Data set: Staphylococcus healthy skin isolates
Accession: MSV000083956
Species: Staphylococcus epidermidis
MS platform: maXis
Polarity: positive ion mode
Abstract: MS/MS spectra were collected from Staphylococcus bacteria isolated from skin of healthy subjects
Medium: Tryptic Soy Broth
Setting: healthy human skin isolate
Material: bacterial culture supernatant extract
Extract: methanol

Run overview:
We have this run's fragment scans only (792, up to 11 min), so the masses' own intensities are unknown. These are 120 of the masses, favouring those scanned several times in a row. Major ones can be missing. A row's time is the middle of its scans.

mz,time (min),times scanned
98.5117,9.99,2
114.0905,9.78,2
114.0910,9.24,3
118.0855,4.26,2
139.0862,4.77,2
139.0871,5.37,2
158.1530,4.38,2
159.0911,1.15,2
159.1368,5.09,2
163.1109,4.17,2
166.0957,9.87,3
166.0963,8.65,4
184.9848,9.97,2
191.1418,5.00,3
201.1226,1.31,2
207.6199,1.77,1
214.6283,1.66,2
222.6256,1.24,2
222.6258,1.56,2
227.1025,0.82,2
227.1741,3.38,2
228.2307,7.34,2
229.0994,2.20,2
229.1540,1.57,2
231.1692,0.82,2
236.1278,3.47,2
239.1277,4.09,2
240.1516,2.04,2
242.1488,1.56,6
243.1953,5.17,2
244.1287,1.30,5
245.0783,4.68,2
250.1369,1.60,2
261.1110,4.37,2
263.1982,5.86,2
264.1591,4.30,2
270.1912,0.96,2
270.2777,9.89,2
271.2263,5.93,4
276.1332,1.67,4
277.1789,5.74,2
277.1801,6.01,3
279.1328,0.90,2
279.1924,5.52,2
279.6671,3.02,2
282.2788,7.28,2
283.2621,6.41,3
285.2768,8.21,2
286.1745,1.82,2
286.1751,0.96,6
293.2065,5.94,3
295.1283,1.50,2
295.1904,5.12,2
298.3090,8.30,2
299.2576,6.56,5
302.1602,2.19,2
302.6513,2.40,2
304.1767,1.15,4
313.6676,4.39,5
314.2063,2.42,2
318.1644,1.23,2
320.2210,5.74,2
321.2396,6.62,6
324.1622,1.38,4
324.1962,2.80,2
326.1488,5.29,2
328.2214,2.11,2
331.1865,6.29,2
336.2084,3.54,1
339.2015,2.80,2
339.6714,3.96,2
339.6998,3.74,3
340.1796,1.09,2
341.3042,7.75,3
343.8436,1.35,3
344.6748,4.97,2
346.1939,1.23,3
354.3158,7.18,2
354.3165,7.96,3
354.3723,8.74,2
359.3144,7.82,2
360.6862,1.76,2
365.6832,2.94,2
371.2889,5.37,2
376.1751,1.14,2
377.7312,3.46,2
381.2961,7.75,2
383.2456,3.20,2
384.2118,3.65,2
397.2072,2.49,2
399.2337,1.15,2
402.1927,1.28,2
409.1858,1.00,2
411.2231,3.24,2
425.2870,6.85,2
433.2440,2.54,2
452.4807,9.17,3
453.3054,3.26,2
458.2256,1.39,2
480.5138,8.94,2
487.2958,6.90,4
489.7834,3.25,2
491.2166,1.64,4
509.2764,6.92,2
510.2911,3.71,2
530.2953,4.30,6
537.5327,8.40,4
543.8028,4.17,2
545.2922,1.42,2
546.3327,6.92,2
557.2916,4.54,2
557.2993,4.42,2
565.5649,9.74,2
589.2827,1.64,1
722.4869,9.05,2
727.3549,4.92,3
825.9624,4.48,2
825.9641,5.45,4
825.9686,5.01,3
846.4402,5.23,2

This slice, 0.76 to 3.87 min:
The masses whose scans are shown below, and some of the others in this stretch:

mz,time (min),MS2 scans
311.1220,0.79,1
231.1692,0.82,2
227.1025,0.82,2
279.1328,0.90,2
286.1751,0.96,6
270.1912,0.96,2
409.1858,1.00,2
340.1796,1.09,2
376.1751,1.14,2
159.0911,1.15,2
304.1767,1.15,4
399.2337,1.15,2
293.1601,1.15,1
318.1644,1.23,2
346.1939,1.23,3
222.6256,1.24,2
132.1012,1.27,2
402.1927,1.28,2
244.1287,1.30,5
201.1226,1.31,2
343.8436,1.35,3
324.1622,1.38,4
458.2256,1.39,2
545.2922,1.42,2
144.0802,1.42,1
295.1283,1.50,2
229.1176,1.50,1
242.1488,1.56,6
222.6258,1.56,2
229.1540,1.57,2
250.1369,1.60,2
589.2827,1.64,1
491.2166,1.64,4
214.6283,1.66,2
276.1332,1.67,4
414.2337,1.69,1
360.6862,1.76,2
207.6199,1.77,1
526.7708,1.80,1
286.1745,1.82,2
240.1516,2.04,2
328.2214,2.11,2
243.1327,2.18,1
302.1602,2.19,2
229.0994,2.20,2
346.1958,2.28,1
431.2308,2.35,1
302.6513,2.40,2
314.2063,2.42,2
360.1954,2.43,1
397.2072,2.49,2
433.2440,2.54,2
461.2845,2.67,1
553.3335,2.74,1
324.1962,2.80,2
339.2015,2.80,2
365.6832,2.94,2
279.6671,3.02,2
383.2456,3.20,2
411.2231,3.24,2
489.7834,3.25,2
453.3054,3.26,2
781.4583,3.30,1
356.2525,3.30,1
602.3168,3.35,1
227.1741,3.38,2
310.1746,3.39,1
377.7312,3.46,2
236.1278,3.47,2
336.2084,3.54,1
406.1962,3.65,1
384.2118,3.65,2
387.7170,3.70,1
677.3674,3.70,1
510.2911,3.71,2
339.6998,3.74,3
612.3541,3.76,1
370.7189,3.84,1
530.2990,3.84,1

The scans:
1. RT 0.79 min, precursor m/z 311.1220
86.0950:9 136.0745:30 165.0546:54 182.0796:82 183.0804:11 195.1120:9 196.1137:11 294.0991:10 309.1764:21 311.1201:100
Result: [M+H]+ of C14H18N2O6; probably Glutamyltyrosine, NC(CCC(=O)NC(Cc1ccc(O)cc1)C(=O)O)C(=O)O or a near isomer. Class: Carboxylic acids and derivatives.
Structure candidates for C14H18N2O6 [M+H]+, most likely first:
- 43% Glutamyltyrosine, NC(CCC(=O)NC(Cc1ccc(O)cc1)C(=O)O)C(=O)O
- 8% alpha-Glutamyl-Tyrosine, NC(CCC(=O)O)C(=O)NC(Cc1ccc(O)cc1)C(=O)O
- 4% NC(CCC(=O)NC(Cc1cccc(O)c1)C(=O)O)C(=O)O (in silico)
- 45% other
Peak formulas, by exact mass:
- 311.1201 precursor
- 294.0991 C14H16NO6+
- 195.1120 C10H15N2O2+
- 182.0796 C9H12NO3+
- 165.0546 C9H9O3+
- 136.0745 C8H10NO+
- 86.0950 C5H12N+

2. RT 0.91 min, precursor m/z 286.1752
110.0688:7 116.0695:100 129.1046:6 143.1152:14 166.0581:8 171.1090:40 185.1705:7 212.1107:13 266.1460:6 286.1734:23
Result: Ion C13H24N3O4+, likely [M+H]+ of C13H23N3O4; structure open. Class: Carboxylic acids and derivatives.
Structure candidates for C13H23N3O4 [M+H]+, most likely first:
- 14% Ala-Val-Pro, CC(N)C(=O)NC(C(=O)N1CCCC1C(=O)O)C(C)C
- 14% Gly-Ile-Pro, CCC(C)C(NC(=O)CN)C(=O)N1CCCC1C(=O)O
- 11% Val-Ala-Pro, CC(NC(=O)C(N)C(C)C)C(=O)N1CCCC1C(=O)O
- 9% Gly-Leu-Pro, CC(C)CC(NC(=O)CN)C(=O)N1CCCC1C(=O)O
- 8% CC(C)CC(N)C(=O)NCC(=O)N1CCCC1C(=O)O
- 44% other
Peak formulas, by exact mass:
- 286.1734 precursor
- 116.0695 C5H10NO2+

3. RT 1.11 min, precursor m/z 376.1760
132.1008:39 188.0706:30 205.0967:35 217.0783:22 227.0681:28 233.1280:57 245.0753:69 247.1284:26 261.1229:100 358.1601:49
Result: Tentative formulas, best first: C20H27ClN3O2+, score 0.10. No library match.

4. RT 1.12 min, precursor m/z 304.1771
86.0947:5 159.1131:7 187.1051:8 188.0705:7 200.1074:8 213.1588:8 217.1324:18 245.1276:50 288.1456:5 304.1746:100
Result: Tentatively N=C(N)NCCCC1NC(=O)C(Cc2ccccc2)NC1=O or a related isomer (C15H21N5O2, [M+H]+). This scan alone may not settle the call.
Peak formulas, by exact mass:
- 304.1746 precursor
- 288.1456 C14H18N5O2+
- 245.1276 C14H17N2O2+
- 217.1324 C13H17N2O+
- 200.1074 C13H14NO+
- 188.0705 C11H10NO2+
- 159.1131 C7H15N2O2+
- 86.0947 C5H12N+

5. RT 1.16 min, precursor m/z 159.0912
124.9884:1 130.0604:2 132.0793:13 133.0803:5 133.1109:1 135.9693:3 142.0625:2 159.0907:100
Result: Ion C10H11N2+, likely [M+H]+ of C10H10N2; structure open.

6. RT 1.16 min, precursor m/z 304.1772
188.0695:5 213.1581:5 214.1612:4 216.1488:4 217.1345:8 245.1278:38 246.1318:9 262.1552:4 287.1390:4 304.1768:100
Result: Tentatively N=C(N)NCCCC1NC(=O)C(Cc2ccccc2)NC1=O or a related isomer (C15H21N5O2, [M+H]+). This scan alone may not settle the call.
Peak formulas, by exact mass:
- 304.1768 precursor
- 262.1552 C14H20N3O2+
- 245.1278 C14H17N2O2+
- 217.1345 C13H17N2O+
- 216.1488 C13H18N3+
- 188.0695 C11H10NO2+

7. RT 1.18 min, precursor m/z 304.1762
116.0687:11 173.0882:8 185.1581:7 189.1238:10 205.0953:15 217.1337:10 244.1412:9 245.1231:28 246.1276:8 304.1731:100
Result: Tentative composition C15H22N5O2+. This scan alone may not settle the call.

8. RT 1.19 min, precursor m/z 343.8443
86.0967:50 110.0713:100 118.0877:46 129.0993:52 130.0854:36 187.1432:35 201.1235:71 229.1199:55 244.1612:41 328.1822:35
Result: Fragments with one fitting formula: 118.0877 C5H12NO2+, 86.0967 C5H12N+. No formula scored well. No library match.

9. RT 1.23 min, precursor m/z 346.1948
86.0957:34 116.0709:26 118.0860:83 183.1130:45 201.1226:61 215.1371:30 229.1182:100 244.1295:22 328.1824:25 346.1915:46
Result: Tentatively Glu-Val-Val, CC(C)C(NC(=O)C(NC(=O)C(N)CCC(=O)O)C(C)C)C(=O)O or a related isomer (C15H27N3O6, [M+H]+).
Structure candidates for C15H27N3O6 [M+H]+, most likely first:
- 36% Glu-Val-Val, CC(C)C(NC(=O)C(NC(=O)C(N)CCC(=O)O)C(C)C)C(=O)O
- 64% other
Peak formulas, by exact mass:
- 328.1824 C15H26N3O5+
- 244.1295 C10H18N3O4+
- 229.1182 C10H17N2O4+
- 215.1371 C10H19N2O3+
- 201.1226 C9H17N2O3+
- 183.1130 C9H15N2O2+
- 118.0860 C5H12NO2+
- 116.0709 C5H10NO2+
- 86.0957 C5H12N+

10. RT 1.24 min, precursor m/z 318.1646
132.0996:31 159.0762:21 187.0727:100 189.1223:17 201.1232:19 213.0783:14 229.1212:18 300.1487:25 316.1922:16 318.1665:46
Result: Tentative composition C13H24N3O6+. This scan alone may not settle the call.
Structure candidates for C13H23N3O6 [M+H]+, most likely first:
- 12% Glu-Gly-Ile, CCC(C)C(NC(=O)CNC(=O)C(N)CCC(=O)O)C(=O)O
- 4% Glu-Gly-Leu, CC(C)CC(NC(=O)CNC(=O)C(N)CCC(=O)O)C(=O)O
- 84% other
Peak formulas, by exact mass:
- 318.1665 precursor
- 201.1232 C9H17N2O3+
- 189.1223 C8H17N2O3+
- 187.0727 C7H11N2O4+
- 159.0762 C6H11N2O3+

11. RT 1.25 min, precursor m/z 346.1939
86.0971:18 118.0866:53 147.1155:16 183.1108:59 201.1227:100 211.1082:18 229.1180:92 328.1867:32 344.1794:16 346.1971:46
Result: Tentatively Glu-Val-Val, CC(C)C(NC(=O)C(NC(=O)C(N)CCC(=O)O)C(C)C)C(=O)O or a related isomer (C15H27N3O6, [M+H]+).
Structure candidates for C15H27N3O6 [M+H]+, most likely first:
- 36% Glu-Val-Val, CC(C)C(NC(=O)C(NC(=O)C(N)CCC(=O)O)C(C)C)C(=O)O
- 64% other
Peak formulas, by exact mass:
- 346.1971 precursor
- 328.1867 C15H26N3O5+
- 229.1180 C10H17N2O4+
- 211.1082 C10H15N2O3+
- 201.1227 C9H17N2O3+
- 183.1108 C9H15N2O2+
- 147.1155 C11H15+
- 118.0866 C5H12NO2+
- 86.0971 C5H12N+

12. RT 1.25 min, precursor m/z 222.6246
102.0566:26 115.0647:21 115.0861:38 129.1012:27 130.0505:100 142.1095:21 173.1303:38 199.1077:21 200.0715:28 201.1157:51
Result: No formula scored well. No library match.

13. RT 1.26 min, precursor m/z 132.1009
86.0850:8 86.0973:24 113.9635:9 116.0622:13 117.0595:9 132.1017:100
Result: Ion C6H14NO2+, likely [M+H]+ of C6H13NO2; structure open.

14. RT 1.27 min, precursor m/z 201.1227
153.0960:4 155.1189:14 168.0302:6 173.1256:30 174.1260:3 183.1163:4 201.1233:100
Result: Tentative composition C9H17N2O3+. May be an in-source fragment.

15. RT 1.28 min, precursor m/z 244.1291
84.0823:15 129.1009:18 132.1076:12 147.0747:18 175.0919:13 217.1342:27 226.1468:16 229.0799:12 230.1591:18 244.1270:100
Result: Fragments with one fitting formula: 147.0747 C5H11N2O3+, 84.0823 C5H10N+. No formula scored well. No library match.

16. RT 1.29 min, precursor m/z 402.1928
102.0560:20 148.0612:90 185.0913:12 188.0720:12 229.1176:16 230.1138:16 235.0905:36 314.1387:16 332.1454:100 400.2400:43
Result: Fragments with one fitting formula: 102.0560 C4H8NO2+. No formula scored well. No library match.

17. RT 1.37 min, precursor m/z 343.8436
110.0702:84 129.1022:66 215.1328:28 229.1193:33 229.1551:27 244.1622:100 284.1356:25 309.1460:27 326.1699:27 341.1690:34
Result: No formula scored well. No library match.

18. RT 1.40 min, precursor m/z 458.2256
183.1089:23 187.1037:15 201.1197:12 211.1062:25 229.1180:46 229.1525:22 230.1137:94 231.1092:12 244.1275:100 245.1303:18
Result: Ion C19H32N5O8+, likely [M+H]+ of C19H31N5O8; structure open.
Structure candidates for C19H31N5O8 [M+H]+, most likely first:
- 16% CC(C)C(NC(=O)C(N)CCC(=O)O)C(=O)N1CCCC1C(=O)NC(CC(N)=O)C(=O)O (in silico)
- 84% other
Peak formulas, by exact mass:
- 231.1092 C8H15N4O4+
- 230.1137 C9H16N3O4+
- 229.1525 C11H21N2O3+
- 229.1180 C10H17N2O4+
- 211.1062 C10H15N2O3+
- 183.1089 C4H15N4O4+

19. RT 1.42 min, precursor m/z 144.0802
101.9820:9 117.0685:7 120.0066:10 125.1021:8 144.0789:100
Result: Tentative composition C10H10N+. Another ion of the same compound would help confirm this.

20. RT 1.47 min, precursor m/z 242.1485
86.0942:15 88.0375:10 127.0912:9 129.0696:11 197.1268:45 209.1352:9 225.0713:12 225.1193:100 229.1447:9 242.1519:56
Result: Tentative composition C11H20N3O3+. This scan alone may not settle the call.

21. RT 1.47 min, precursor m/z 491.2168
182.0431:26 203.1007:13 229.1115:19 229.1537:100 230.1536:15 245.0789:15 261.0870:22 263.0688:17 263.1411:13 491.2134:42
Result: Ion C20H35N4O8S+, likely [M+H]+ of C20H34N4O8S; structure open. Class: Polypeptides. This scan alone may not settle the call.
Peak formulas, by exact mass:
- 491.2134 precursor
- 230.1536 C15H20NO+
- 229.1537 C11H21N2O3+
- 203.1007 C8H15N2O4+

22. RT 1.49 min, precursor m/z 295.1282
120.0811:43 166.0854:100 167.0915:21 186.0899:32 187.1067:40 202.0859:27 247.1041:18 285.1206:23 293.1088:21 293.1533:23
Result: Mass differences fit C5H7NO3 to 166.0854. No formula scored well. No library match.

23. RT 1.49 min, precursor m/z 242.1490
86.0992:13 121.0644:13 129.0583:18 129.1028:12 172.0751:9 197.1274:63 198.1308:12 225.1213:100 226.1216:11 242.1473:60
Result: Tentative composition C11H20N3O3+. This scan alone may not settle the call.
Peak formulas, by exact mass:
- 242.1473 precursor
- 225.1213 C11H17N2O3+
- 197.1274 C10H17N2O2+
- 129.1028 C6H13N2O+
- 121.0644 C8H9O+

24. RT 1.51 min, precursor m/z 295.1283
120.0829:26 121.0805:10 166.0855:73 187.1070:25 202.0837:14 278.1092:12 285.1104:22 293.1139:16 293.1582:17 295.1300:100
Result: Tentatively Glutamylphenylalanine, NC(CCC(=O)NC(Cc1ccccc1)C(=O)O)C(=O)O or a related isomer (C14H18N2O5, [M+H]+). Class: Carboxylic acids and derivatives.
Structure candidates for C14H18N2O5 [M+H]+, most likely first:
- 45% Glutamylphenylalanine, NC(CCC(=O)NC(Cc1ccccc1)C(=O)O)C(=O)O
- 5% CC(=O)NC(CO)C(=O)NC(Cc1ccccc1)C(=O)O
- 4% Gaburedin A, O=C(O)CCCNC(=O)NC(Cc1ccccc1)C(=O)O
- 46% other
Peak formulas, by exact mass:
- 295.1300 precursor
- 187.1070 C8H15N2O3+
- 166.0855 C9H12NO2+

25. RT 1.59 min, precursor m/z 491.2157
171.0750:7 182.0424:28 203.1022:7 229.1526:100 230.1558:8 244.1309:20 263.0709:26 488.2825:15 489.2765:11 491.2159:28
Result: Ion C20H35N4O8S+, likely [M+H]+ of C20H34N4O8S; structure open. Class: Polypeptides.
Structure candidates for C20H34N4O8S [M+H]+, most likely first:
- 6% CC(C)CC(NC(=O)C1CCCN1C(=O)C(CC(=O)O)NC(=O)C(N)CCS(C)=O)C(=O)O (in silico)
- 5% CCC(C)C(NC(=O)C1CCCN1C(=O)C(CCS(C)=O)NC(=O)C(N)CC(=O)O)C(=O)O (in silico)
- 89% other
Peak formulas, by exact mass:
- 491.2159 precursor
- 229.1526 C11H21N2O3+
- 203.1022 C8H15N2O4+
- 171.0750 C7H11N2O3+

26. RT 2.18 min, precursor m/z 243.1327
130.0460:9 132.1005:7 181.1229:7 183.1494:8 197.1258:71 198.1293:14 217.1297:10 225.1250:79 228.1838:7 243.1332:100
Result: Ion C11H19N2O4+, likely [M+H]+ of C11H18N2O4; structure open.
Peak formulas, by exact mass:
- 243.1332 precursor
- 225.1250 C11H17N2O3+
- 132.1005 C6H14NO2+

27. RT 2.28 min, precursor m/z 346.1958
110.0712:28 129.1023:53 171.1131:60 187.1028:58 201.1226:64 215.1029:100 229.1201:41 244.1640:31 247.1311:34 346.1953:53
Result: Ion C15H28N3O6+, likely [M+H]+ of C15H27N3O6; structure open. This scan alone may not settle the call.
Structure candidates for C15H27N3O6 [M+H]+, most likely first:
- 7% Val-Asp-Leu, CC(C)CC(NC(=O)C(CC(=O)O)NC(=O)C(N)C(C)C)C(=O)O
- 6% Val-Asp-Ile, CCC(C)C(NC(=O)C(CC(=O)O)NC(=O)C(N)C(C)C)C(=O)O
- 87% other
Peak formulas, by exact mass:
- 346.1953 precursor
- 244.1640 C11H22N3O3+
- 215.1029 C9H15N2O4+
- 201.1226 C9H17N2O3+
- 171.1131 C8H15N2O2+
- 129.1023 C6H13N2O+
- 110.0712 C5H8N3+

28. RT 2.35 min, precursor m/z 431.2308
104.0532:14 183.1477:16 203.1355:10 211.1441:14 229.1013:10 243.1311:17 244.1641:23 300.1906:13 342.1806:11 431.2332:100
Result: Tentative composition C19H35N4O5S+. This scan alone may not settle the call.
Structure candidates for C19H34N4O5S [M+H]+, most likely first:
- 7% CCC(C)C(NC(=O)C(C)N)C(=O)N1CCCC1C(=O)NC(CCSC)C(=O)O
- 3% CSCCC(NC(=O)C1CCCN1C(=O)C(CC(C)C)NC(=O)C(C)N)C(=O)O
- 90% other
Peak formulas, by exact mass:
- 431.2332 precursor
- 342.1806 C16H28N3O3S+
- 300.1906 C14H26N3O4+
- 244.1641 C11H22N3O3+
- 243.1311 C11H19N2O4+
- 211.1441 C11H19N2O2+
- 183.1477 C10H19N2O+
- 104.0532 C4H10NS+

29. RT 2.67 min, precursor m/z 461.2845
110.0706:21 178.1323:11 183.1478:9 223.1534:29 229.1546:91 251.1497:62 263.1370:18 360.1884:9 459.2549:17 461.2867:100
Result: Tentative formulas, best first: C22H41N2O8+, score 0.17. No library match.

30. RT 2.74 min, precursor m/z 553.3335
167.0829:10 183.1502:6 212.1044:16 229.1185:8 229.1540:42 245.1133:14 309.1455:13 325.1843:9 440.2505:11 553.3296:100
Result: Ion C26H45N6O7+, likely [M+H]+ of C26H44N6O7; structure open. Class: Peptidomimetics. This scan alone may not settle the call.
Peak formulas, by exact mass:
- 553.3296 precursor
- 309.1455 C15H21N2O5+
- 229.1540 C11H21N2O3+
- 183.1502 C10H19N2O+
- 167.0829 C8H11N2O2+

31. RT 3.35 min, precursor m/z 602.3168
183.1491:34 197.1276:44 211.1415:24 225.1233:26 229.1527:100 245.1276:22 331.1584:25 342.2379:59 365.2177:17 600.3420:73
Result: No formula scored well. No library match.

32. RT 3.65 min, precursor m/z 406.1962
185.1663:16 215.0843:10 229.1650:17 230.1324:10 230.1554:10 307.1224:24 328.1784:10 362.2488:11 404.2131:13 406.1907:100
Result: Ion C18H29N3NaO6+, likely [M+Na]+ of C18H29N3O6; structure open. Another ion of the same compound would help confirm this.
Peak formulas, by exact mass:
- 406.1907 precursor
- 328.1784 C16H26NO6+
- 307.1224 C13H20N2NaO5+
- 230.1554 C15H20NO+
- 229.1650 C13H22N2Na+
- 185.1663 C10H21N2O+

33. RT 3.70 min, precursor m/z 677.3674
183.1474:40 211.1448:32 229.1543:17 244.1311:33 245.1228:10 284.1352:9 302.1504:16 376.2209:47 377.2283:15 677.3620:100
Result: Ion C36H49N6O7+, likely [M+H]+ of C36H48N6O7; structure open. Class: Polypeptides. This scan alone may not settle the call.
Peak formulas, by exact mass:
- 677.3620 precursor
- 284.1352 C11H18N5O4+
- 229.1543 C11H21N2O3+
- 211.1448 C11H19N2O2+

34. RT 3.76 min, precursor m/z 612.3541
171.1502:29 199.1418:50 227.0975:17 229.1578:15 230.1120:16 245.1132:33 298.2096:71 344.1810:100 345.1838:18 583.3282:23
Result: No formula scored well. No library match.

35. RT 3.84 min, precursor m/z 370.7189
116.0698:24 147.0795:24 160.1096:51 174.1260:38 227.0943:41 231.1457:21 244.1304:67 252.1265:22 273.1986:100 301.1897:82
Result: Fragments with one fitting formula: 116.0698 C5H10NO2+. No formula scored well. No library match.

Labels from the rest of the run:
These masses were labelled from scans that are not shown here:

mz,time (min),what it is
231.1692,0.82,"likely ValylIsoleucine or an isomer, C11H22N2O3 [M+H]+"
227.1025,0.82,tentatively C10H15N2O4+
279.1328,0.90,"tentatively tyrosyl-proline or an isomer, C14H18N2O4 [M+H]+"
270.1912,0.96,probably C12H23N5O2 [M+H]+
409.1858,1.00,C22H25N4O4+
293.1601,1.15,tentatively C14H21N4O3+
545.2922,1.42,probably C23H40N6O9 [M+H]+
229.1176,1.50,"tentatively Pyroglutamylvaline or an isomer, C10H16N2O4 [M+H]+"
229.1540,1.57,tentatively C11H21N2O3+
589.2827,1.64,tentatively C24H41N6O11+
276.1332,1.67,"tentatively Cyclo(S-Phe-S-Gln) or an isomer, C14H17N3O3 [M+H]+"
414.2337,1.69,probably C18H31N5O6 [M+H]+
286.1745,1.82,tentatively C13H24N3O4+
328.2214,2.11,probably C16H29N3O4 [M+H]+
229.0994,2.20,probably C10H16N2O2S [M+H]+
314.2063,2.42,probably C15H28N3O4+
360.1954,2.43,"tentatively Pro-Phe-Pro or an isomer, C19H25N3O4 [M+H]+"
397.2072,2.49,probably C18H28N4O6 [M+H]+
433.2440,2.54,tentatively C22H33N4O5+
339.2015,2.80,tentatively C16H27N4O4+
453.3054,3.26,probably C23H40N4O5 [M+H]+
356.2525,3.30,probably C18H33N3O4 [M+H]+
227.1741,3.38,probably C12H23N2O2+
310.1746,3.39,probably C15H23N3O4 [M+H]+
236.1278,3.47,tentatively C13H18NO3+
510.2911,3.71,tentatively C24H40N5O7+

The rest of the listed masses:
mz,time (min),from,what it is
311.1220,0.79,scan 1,"likely Glutamyltyrosine or an isomer, C14H18N2O6 [M+H]+"
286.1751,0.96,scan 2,probably C13H23N3O4 [M+H]+
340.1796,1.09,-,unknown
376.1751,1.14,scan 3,unknown
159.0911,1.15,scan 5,probably C10H10N2 [M+H]+
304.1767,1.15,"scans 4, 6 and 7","tentatively N=C(N)NCCCC1NC(=O)C(Cc2ccccc2)NC1=O or an isomer, C15H21N5O2 [M+H]+"
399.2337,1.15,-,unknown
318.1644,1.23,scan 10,tentatively C13H24N3O6+
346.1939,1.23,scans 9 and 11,"tentatively Glu-Val-Val or an isomer, C15H27N3O6 [M+H]+"
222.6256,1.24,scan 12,unknown
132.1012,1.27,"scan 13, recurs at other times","probably C6H13NO2 [M+H]+ (perhaps background, or a peak's tail)"
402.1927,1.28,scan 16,unknown
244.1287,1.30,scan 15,unknown
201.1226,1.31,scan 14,tentatively C9H17N2O3+
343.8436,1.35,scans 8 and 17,unknown
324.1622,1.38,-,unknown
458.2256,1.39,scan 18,probably C19H31N5O8 [M+H]+
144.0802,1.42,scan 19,tentatively C10H10N+
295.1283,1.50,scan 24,"tentatively Glutamylphenylalanine or an isomer, C14H18N2O5 [M+H]+"
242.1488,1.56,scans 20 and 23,tentatively C11H20N3O3+
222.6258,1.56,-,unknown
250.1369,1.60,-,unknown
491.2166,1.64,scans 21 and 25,probably C20H34N4O8S [M+H]+
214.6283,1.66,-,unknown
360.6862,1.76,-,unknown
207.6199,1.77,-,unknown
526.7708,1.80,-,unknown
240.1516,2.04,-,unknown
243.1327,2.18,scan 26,probably C11H18N2O4 [M+H]+
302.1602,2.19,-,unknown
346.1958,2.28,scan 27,probably C15H27N3O6 [M+H]+
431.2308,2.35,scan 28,tentatively C19H35N4O5S+
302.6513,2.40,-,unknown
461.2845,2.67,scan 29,unknown
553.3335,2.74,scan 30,probably C26H44N6O7 [M+H]+
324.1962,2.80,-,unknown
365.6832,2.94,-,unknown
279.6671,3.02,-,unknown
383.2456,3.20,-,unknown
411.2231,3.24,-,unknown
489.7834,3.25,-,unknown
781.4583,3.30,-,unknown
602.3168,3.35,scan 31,unknown
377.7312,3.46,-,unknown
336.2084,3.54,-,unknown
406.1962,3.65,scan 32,probably C18H29N3O6 [M+Na]+
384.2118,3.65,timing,probably [M+H]+ of the molecule that gives 406.1962 (C18H29N3O6)
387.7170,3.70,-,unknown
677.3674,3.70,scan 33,probably C36H48N6O7 [M+H]+
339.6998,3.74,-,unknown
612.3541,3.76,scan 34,unknown
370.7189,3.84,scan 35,unknown
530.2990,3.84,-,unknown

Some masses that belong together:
- At 3.65 min, 2 masses probably come from one molecule, C18H29N3O6: 406.1962 [M+Na]+ and 384.2118 [M+H]+.